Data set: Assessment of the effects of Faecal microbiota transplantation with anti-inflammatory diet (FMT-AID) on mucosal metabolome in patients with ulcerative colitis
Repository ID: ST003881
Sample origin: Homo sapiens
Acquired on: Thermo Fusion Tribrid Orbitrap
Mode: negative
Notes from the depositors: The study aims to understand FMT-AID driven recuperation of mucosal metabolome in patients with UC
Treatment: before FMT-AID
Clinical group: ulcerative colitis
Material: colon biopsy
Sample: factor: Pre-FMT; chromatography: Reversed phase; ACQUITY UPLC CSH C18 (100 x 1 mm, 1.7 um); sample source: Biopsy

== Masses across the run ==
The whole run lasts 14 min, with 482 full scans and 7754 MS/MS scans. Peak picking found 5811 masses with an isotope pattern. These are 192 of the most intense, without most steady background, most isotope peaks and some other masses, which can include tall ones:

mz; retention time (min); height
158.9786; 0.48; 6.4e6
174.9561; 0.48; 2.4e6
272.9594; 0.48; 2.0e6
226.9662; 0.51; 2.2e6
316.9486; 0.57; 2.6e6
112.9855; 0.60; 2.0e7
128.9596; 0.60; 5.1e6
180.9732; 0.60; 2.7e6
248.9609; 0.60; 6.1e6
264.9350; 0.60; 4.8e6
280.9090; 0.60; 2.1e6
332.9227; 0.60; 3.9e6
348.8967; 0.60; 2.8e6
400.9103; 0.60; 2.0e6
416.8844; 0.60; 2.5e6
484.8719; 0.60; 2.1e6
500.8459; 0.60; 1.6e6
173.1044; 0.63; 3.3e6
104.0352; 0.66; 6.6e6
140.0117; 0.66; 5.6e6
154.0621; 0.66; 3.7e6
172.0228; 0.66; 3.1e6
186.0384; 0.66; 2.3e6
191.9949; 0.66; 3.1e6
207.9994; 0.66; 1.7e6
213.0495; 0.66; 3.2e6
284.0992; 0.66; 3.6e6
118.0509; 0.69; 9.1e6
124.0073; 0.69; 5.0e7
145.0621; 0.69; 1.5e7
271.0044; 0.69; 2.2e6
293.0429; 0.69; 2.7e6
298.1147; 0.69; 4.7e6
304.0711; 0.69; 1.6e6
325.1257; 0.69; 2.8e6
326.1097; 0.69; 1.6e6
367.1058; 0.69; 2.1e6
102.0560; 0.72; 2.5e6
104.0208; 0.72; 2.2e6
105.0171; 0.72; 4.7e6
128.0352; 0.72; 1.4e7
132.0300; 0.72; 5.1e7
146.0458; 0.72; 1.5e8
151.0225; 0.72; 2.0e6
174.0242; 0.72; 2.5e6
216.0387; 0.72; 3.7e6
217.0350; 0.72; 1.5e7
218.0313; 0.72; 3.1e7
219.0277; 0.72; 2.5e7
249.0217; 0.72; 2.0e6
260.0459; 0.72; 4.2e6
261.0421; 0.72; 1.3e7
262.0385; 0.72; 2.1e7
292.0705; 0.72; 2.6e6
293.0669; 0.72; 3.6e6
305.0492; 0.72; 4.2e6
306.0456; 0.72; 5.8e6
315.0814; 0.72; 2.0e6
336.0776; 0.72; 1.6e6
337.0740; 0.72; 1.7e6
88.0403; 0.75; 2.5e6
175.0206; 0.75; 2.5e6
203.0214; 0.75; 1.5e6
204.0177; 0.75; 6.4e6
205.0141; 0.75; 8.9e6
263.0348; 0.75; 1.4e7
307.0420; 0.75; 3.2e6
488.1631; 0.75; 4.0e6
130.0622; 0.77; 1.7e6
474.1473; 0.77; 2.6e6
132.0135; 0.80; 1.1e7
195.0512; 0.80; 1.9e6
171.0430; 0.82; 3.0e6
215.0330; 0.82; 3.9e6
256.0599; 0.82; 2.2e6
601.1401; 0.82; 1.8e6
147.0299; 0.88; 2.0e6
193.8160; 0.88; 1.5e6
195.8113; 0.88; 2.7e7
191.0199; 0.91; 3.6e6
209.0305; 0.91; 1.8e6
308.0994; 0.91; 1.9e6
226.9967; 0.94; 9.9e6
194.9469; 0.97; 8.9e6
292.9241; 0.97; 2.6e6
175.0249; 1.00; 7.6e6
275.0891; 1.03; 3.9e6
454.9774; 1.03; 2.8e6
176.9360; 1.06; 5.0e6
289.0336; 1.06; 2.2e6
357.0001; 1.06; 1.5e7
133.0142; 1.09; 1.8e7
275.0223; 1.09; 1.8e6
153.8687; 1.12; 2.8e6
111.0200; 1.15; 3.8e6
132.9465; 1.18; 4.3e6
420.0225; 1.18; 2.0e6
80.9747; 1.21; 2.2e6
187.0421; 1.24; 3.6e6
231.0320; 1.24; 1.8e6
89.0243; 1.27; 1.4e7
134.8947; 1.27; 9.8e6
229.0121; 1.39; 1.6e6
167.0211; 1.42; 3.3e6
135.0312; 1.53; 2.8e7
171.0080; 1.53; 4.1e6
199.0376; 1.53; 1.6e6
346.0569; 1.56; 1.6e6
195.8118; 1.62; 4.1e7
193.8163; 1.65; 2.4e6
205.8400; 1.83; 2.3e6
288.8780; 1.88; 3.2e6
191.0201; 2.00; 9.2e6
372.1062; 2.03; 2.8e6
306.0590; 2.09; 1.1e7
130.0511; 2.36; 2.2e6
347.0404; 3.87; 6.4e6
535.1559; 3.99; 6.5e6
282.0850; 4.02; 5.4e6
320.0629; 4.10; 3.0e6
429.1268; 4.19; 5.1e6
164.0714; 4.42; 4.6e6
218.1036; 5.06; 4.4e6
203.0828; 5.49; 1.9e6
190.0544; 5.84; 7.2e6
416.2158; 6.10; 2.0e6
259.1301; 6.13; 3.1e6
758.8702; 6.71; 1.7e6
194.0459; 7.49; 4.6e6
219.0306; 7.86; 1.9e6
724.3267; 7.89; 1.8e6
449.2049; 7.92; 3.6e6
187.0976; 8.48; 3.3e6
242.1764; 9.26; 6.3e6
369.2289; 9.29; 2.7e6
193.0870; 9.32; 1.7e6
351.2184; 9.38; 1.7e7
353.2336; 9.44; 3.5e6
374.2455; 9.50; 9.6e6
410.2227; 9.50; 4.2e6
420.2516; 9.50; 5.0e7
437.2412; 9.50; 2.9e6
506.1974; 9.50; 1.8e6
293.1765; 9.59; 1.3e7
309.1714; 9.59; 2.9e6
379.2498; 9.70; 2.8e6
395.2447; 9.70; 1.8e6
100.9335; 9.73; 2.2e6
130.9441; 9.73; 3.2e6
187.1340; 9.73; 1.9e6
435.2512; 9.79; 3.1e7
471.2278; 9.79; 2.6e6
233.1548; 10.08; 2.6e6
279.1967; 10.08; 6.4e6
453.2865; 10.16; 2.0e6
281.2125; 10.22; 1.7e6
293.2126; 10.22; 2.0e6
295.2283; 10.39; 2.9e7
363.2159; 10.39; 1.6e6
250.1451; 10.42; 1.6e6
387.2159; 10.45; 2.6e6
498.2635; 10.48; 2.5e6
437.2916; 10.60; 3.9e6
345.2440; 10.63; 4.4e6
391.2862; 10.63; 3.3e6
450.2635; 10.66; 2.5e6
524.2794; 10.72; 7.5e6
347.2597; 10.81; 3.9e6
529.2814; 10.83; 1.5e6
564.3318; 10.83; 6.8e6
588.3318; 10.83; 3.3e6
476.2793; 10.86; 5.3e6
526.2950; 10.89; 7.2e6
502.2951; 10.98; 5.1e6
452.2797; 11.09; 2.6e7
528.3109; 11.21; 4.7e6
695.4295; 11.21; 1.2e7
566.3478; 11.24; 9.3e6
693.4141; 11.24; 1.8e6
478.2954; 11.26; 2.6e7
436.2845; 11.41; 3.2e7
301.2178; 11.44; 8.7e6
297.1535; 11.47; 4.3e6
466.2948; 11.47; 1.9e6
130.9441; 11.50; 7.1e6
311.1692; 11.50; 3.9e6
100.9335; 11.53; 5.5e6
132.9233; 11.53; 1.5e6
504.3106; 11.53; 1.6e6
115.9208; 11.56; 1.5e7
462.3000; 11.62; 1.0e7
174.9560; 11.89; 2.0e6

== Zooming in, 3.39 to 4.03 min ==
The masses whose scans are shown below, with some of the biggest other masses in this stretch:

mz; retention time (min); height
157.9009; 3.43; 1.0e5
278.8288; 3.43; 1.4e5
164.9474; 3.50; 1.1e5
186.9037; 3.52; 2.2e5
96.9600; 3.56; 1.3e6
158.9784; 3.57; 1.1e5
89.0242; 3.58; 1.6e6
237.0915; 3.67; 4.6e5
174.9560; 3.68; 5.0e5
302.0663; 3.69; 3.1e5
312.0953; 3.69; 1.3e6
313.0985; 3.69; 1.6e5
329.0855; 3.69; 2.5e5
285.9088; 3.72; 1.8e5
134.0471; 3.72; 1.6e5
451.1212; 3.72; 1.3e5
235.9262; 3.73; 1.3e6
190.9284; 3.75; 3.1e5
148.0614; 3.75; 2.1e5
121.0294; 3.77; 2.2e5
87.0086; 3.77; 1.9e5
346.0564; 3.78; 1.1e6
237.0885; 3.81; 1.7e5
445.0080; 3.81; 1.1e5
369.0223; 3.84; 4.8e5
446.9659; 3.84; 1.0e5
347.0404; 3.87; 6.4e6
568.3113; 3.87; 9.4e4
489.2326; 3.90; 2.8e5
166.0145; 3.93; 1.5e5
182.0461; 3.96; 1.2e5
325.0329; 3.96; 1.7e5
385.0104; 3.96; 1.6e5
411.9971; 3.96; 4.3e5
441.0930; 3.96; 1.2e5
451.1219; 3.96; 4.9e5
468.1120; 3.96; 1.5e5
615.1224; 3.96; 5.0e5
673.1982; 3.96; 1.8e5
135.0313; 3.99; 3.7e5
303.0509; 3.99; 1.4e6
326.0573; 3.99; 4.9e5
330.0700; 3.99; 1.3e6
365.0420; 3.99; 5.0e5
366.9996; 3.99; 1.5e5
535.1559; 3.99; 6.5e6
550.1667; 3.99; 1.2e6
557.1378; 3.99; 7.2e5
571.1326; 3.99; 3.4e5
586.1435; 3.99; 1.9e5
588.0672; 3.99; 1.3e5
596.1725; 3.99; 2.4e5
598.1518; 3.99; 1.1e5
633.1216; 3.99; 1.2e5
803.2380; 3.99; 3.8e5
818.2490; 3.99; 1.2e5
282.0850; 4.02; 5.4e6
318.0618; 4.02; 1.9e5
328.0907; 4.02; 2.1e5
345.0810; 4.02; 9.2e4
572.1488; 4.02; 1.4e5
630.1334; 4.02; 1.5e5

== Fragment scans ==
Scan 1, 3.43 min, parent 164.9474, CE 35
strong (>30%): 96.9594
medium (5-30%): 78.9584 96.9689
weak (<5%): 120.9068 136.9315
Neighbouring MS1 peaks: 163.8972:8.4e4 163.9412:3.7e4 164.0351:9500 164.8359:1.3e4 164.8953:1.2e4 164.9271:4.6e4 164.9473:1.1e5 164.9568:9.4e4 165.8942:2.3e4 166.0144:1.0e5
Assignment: Reads as inorganic or metal-containing ion. The spectrum may be mixed.

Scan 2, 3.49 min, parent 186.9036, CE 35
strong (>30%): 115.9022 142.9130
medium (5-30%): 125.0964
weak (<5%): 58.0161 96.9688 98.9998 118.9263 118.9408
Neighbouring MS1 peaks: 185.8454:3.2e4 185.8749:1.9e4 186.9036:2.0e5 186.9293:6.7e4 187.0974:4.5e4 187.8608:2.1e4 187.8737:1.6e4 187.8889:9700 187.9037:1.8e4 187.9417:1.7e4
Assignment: Reads as inorganic or metal-containing ion.

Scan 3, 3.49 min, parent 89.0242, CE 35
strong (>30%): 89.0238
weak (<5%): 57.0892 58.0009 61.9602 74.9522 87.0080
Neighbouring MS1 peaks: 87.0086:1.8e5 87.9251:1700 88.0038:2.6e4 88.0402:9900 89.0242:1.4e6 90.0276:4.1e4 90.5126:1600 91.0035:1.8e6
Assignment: Best ion formula, uncertain: C3H5O3-.

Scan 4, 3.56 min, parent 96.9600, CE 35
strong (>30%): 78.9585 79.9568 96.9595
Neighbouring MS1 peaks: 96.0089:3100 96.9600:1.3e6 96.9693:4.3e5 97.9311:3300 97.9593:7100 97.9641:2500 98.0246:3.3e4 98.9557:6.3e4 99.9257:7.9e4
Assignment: The ion is HO4S-. Possibly formed in the source.

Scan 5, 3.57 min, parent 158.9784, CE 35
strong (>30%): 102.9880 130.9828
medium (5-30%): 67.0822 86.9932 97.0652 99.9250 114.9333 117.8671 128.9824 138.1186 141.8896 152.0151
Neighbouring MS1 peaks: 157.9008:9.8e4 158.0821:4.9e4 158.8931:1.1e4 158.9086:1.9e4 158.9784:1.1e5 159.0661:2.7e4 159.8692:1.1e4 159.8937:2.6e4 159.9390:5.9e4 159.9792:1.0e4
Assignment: Likely magnesium adduct ion: MgC3H3O6-.

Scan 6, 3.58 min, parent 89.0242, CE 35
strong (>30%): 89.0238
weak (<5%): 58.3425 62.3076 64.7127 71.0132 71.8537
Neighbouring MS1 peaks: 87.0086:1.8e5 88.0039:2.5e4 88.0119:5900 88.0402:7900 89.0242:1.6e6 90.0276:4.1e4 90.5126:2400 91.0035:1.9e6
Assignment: The ion is C3H5O3-. This scan alone may not settle the call.

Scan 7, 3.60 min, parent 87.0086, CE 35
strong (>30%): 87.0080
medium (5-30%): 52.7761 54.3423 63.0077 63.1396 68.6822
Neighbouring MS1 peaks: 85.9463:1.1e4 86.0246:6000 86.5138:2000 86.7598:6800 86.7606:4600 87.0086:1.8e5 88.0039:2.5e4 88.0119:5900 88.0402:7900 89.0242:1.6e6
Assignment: Best ion formula, uncertain: C3H3O3-. Possibly formed in the source.

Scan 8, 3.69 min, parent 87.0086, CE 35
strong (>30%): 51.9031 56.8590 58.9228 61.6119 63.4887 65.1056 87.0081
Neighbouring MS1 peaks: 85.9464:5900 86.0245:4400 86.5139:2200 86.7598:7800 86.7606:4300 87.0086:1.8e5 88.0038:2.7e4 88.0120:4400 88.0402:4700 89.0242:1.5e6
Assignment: Best ion formula, uncertain: C3H3O3-. Possibly formed in the source. Some main peaks are unassigned, so the spectrum may be mixed.

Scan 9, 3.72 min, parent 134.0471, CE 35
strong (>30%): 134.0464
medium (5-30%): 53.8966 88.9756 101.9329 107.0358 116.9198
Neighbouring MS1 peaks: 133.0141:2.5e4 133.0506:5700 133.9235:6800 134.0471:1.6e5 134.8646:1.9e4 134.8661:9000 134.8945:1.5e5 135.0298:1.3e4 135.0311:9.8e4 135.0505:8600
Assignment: Best ion formula, uncertain: C5H4N5-. Possibly formed in the source.

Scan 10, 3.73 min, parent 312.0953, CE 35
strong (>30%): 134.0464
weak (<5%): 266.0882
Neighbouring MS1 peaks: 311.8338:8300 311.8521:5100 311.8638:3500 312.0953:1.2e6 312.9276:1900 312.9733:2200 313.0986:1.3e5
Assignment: [M+HCOO]- of C10H13N5O4; best candidate, uncertain: Adenosine, Nc1ncnc2c1ncn2C1OC(CO)C(O)C1O. Class: Purine nucleosides.
Peaks: 134.0464 C5H4N5-
Possible structures for C10H13N5O4 [M+HCOO]- (probability): Adenosine, Nc1ncnc2c1ncn2C1OC(CO)C(O)C1O (64%) | none of these (36%)

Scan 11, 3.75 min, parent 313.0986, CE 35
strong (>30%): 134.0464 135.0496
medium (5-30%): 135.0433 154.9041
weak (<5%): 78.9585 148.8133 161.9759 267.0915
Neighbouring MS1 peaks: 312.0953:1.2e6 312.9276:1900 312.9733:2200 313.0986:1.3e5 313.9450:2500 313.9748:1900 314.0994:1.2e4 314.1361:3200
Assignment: [M+HCOO]- of C10H13N5O4, probably Adenosine, Nc1ncnc2c1ncn2C1OC(CO)C(O)C1O. Class: Purine nucleosides. What was isolated is the M+1 isotope of that ion.

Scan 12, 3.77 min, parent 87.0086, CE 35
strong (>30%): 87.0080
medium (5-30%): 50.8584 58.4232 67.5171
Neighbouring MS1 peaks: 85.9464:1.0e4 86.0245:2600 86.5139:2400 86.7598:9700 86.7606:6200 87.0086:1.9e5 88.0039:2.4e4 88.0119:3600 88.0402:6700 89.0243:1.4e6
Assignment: Best ion formula, uncertain: C3H3O3-. Possibly formed in the source.

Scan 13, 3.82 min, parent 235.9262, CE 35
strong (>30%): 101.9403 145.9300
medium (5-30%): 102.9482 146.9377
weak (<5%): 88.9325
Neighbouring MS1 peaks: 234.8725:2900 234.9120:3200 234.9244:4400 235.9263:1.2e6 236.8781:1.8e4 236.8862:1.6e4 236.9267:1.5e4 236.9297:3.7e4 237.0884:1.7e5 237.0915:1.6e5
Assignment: Reads as inorganic or metal-containing ion.

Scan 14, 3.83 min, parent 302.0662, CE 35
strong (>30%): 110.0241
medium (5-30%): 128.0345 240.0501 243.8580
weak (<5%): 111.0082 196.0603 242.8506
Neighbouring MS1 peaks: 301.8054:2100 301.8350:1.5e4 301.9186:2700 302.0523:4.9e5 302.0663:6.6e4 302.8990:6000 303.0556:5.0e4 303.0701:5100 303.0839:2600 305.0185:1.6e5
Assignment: Elutes with scan 10, and together they fit one molecule, C10H13N5O4, as [M+HCOO]- there and [M+Cl]- here. The ion is then C10H13ClN5O4-.
Peaks: 128.0345 C5H6NO3- | 110.0241 C5H4NO2-

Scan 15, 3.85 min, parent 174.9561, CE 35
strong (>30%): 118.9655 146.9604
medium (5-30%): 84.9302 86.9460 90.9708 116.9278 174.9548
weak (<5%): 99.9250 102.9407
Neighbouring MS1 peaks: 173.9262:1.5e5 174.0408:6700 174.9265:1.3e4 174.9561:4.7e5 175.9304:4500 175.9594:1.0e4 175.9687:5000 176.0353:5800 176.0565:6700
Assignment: Likely calcium adduct ion: CaC3H3O6-.

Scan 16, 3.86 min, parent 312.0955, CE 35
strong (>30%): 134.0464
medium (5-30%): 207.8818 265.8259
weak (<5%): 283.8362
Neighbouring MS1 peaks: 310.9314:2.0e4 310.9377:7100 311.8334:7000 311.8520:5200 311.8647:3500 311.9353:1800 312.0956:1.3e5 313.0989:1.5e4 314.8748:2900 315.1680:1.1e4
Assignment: [M+HCOO]- of C10H13N5O4, probably Adenosine, Nc1ncnc2c1ncn2C1OC(CO)C(O)C1O. Class: Purine nucleosides. This scan alone may not settle the call.
Peaks: 134.0464 C5H4N5- deprotonated adenine
Possible structures for C10H13N5O4 [M+HCOO]- (probability): Adenosine, Nc1ncnc2c1ncn2C1OC(CO)C(O)C1O (77%) | none of these (23%)

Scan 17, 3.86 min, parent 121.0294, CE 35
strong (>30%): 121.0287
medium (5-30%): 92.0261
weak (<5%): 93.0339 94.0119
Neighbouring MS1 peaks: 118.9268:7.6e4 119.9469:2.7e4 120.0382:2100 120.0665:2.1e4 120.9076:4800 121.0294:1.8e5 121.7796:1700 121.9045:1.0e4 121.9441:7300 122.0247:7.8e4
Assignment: Likely formula C7H6O2 ([M-H]-, ion C7H5O2-). Class: Organooxygen compounds. This scan alone may not settle the call.
Peaks: 121.0287 C7H5O2- precursor | 93.0339 C6H5O- | 92.0261 C6H4O-•
Possible structures for C7H6O2 [M-H]- (probability): 4-hydroxybenzaldehyde, O=Cc1ccc(O)cc1 (39%) | 3-Hydroxybenzaldehyde, O=Cc1cccc(O)c1 (12%) | 2-Hydroxybenzaldehyde, O=Cc1ccccc1O (7%) | none of these (42%)

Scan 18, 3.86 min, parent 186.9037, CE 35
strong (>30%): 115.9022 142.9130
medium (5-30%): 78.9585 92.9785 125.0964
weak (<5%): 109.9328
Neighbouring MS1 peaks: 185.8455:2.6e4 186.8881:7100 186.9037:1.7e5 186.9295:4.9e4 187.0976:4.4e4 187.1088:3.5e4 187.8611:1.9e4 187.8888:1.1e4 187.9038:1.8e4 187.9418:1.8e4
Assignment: Reads as inorganic or metal-containing ion.

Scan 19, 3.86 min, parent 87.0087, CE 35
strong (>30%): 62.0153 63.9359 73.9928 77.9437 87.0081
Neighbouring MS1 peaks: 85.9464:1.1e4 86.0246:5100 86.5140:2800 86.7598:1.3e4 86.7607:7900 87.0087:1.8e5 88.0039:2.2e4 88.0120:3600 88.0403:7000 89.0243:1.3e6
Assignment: Best ion formula, uncertain: C3H3O3-. Possibly formed in the source. Some main peaks are unassigned, so the spectrum may be mixed.

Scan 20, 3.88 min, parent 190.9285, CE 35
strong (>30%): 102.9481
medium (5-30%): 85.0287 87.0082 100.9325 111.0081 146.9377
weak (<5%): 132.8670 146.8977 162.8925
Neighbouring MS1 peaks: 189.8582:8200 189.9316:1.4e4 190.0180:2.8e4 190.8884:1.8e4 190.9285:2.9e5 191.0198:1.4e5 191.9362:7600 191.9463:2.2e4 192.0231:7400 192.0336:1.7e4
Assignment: Reads as inorganic or metal-containing ion.

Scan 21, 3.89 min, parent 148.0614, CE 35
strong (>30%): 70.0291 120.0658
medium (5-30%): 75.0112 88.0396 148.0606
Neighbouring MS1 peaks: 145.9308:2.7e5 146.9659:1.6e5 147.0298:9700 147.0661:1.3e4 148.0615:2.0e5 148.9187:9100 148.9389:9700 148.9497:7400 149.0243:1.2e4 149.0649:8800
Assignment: Best ion formula, uncertain: C5H10NO4-.
Peaks: 148.0606 C5H10NO4- precursor | 120.0658 C4H10NO3- | 88.0396 C3H6NO2- | 70.0291 C3H4NO-

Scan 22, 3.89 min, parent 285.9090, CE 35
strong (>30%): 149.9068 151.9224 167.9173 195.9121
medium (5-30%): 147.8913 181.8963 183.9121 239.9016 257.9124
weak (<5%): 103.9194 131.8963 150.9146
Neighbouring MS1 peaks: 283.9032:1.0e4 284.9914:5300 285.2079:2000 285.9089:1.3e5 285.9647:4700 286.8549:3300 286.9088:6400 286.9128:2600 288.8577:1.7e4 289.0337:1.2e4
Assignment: Reads as inorganic or metal-containing ion.

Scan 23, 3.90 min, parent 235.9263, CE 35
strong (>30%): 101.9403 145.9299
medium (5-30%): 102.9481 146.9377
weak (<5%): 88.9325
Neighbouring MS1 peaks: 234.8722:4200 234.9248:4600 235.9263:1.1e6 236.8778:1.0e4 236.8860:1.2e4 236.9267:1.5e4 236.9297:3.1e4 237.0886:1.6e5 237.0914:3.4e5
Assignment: Reads as inorganic or metal-containing ion.

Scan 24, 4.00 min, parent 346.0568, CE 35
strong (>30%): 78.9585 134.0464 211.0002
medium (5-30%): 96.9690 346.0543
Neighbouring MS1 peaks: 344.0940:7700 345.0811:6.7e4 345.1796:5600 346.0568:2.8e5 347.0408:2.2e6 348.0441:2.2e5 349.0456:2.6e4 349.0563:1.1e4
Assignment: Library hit: 3'-AMP; C10H14N5O7P; [M-H]-; OCC1OC(n2cnc3c(N)ncnc32)C(O)C1OP(=O)(O)O. Belongs to Nucleosides, nucleotides, and analogues / Ribonucleoside 3'-phosphates.
Peaks: 346.0543 C10H13N5O7P- precursor | 211.0002 C5H8O7P- | 134.0464 C5H4N5- deprotonated adenine | 96.9690 H2O4P- dihydrogen phosphate | 78.9585 O3P- metaphosphate

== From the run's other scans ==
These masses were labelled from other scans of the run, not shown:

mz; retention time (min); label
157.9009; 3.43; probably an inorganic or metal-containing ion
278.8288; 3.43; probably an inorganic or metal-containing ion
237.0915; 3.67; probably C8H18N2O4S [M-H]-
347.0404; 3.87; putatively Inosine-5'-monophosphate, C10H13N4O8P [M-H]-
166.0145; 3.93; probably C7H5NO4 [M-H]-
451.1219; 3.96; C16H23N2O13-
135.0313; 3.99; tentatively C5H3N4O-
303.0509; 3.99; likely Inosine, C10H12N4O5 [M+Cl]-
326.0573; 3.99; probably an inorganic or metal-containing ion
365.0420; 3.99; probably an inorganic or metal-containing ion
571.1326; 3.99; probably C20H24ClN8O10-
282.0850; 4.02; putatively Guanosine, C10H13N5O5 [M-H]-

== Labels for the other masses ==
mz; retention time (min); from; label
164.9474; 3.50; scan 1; probably an inorganic or metal-containing ion
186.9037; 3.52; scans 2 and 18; probably an inorganic or metal-containing ion
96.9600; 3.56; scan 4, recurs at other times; probably HO4S- (perhaps background, or a peak's tail)
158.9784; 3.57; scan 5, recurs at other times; probably a magnesium adduct ion (perhaps background, or a peak's tail)
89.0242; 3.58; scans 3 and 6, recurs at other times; tentatively C3H5O3- (perhaps background, or a peak's tail)
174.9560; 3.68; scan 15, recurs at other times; probably a calcium adduct ion (perhaps background, or a peak's tail)
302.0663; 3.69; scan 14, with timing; probably [M+Cl]- of the molecule that gives 312.0953 (likely Adenosine)
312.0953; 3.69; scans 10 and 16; likely Adenosine, C10H13N5O4 [M+HCOO]-
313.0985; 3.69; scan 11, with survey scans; probably an isotope peak of 312.0953
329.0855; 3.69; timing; probably [M+NO3]- of the molecule that gives 312.0953 (likely Adenosine)
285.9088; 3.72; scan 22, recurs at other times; probably an inorganic or metal-containing ion (perhaps background, or a peak's tail)
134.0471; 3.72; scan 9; tentatively C5H4N5-
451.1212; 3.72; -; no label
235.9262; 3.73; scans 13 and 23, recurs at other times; probably an inorganic or metal-containing ion (perhaps background, or a peak's tail)
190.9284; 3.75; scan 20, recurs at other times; probably an inorganic or metal-containing ion (perhaps background, or a peak's tail)
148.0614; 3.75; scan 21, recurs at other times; tentatively C5H10NO4- (perhaps background, or a peak's tail)
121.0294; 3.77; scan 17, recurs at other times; probably C7H6O2 [M-H]- (perhaps background, or a peak's tail)
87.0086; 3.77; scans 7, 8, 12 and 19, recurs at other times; tentatively C3H3O3- (perhaps background, or a peak's tail)
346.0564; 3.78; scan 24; putatively 3'-AMP, C10H14N5O7P [M-H]-
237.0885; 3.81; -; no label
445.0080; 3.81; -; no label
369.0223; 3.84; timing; probably [M+Na-2H]- of the molecule that gives 347.0404 (putatively Inosine-5'-monophosphate)
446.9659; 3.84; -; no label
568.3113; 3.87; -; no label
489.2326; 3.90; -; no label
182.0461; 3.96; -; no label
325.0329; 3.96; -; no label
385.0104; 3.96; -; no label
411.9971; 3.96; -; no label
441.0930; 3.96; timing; probably [M+Cl]- of the molecule that gives 451.1219 (C15H22N2O11)
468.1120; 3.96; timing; probably [M+NO3]- of the molecule that gives 451.1219 (C15H22N2O11)
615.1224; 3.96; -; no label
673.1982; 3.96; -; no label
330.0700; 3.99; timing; probably [M+NO3]- of the molecule that gives 303.0509 (likely Inosine)
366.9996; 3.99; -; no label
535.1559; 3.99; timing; probably [2M-H]- of the molecule that gives 303.0509 (likely Inosine)
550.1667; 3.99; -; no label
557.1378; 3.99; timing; probably [2M+Na-2H]- of the molecule that gives 303.0509 (likely Inosine)
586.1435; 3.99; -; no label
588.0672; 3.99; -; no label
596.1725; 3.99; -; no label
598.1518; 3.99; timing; probably [M+NO3]- of the molecule that gives 571.1326 (C20H24N8O10)
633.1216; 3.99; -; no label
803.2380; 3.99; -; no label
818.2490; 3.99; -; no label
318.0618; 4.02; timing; probably [M+Cl]- of the molecule that gives 282.0850 (putatively Guanosine)
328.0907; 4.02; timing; probably [M+HCOO]- of the molecule that gives 282.0850 (putatively Guanosine)
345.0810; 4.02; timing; probably [M+NO3]- of the molecule that gives 282.0850 (putatively Guanosine)
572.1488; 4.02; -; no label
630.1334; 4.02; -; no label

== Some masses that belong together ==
- At 3.69 min, 3 masses probably come from one molecule, likely Adenosine (C10H13N5O4): 312.0953 [M+HCOO]-, 302.0663 [M+Cl]- and 329.0855 [M+NO3]-.
- At 3.87 min, 2 masses probably come from one molecule, putatively Inosine-5'-monophosphate (C10H13N4O8P): 347.0404 [M-H]- and 369.0223 [M+Na-2H]-.
- At 3.96 min, 3 masses probably come from one molecule, C15H22N2O11: 451.1219 [M+HCOO]-, 441.0930 [M+Cl]- and 468.1120 [M+NO3]-.
- At 3.99 min, 4 masses probably come from one molecule, likely Inosine (C10H12N4O5): 303.0509 [M+Cl]-, 330.0700 [M+NO3]-, 535.1559 [2M-H]- and 557.1378 [2M+Na-2H]-.
- At 3.99 min, 2 masses probably come from one molecule, C20H24N8O10: 571.1326 [M+Cl]- and 598.1518 [M+NO3]-.
- At 4.02 min, 4 masses probably come from one molecule, putatively Guanosine (C10H13N5O5): 282.0850 [M-H]-, 328.0907 [M+HCOO]-, 318.0618 [M+Cl]- and 345.0810 [M+NO3]-.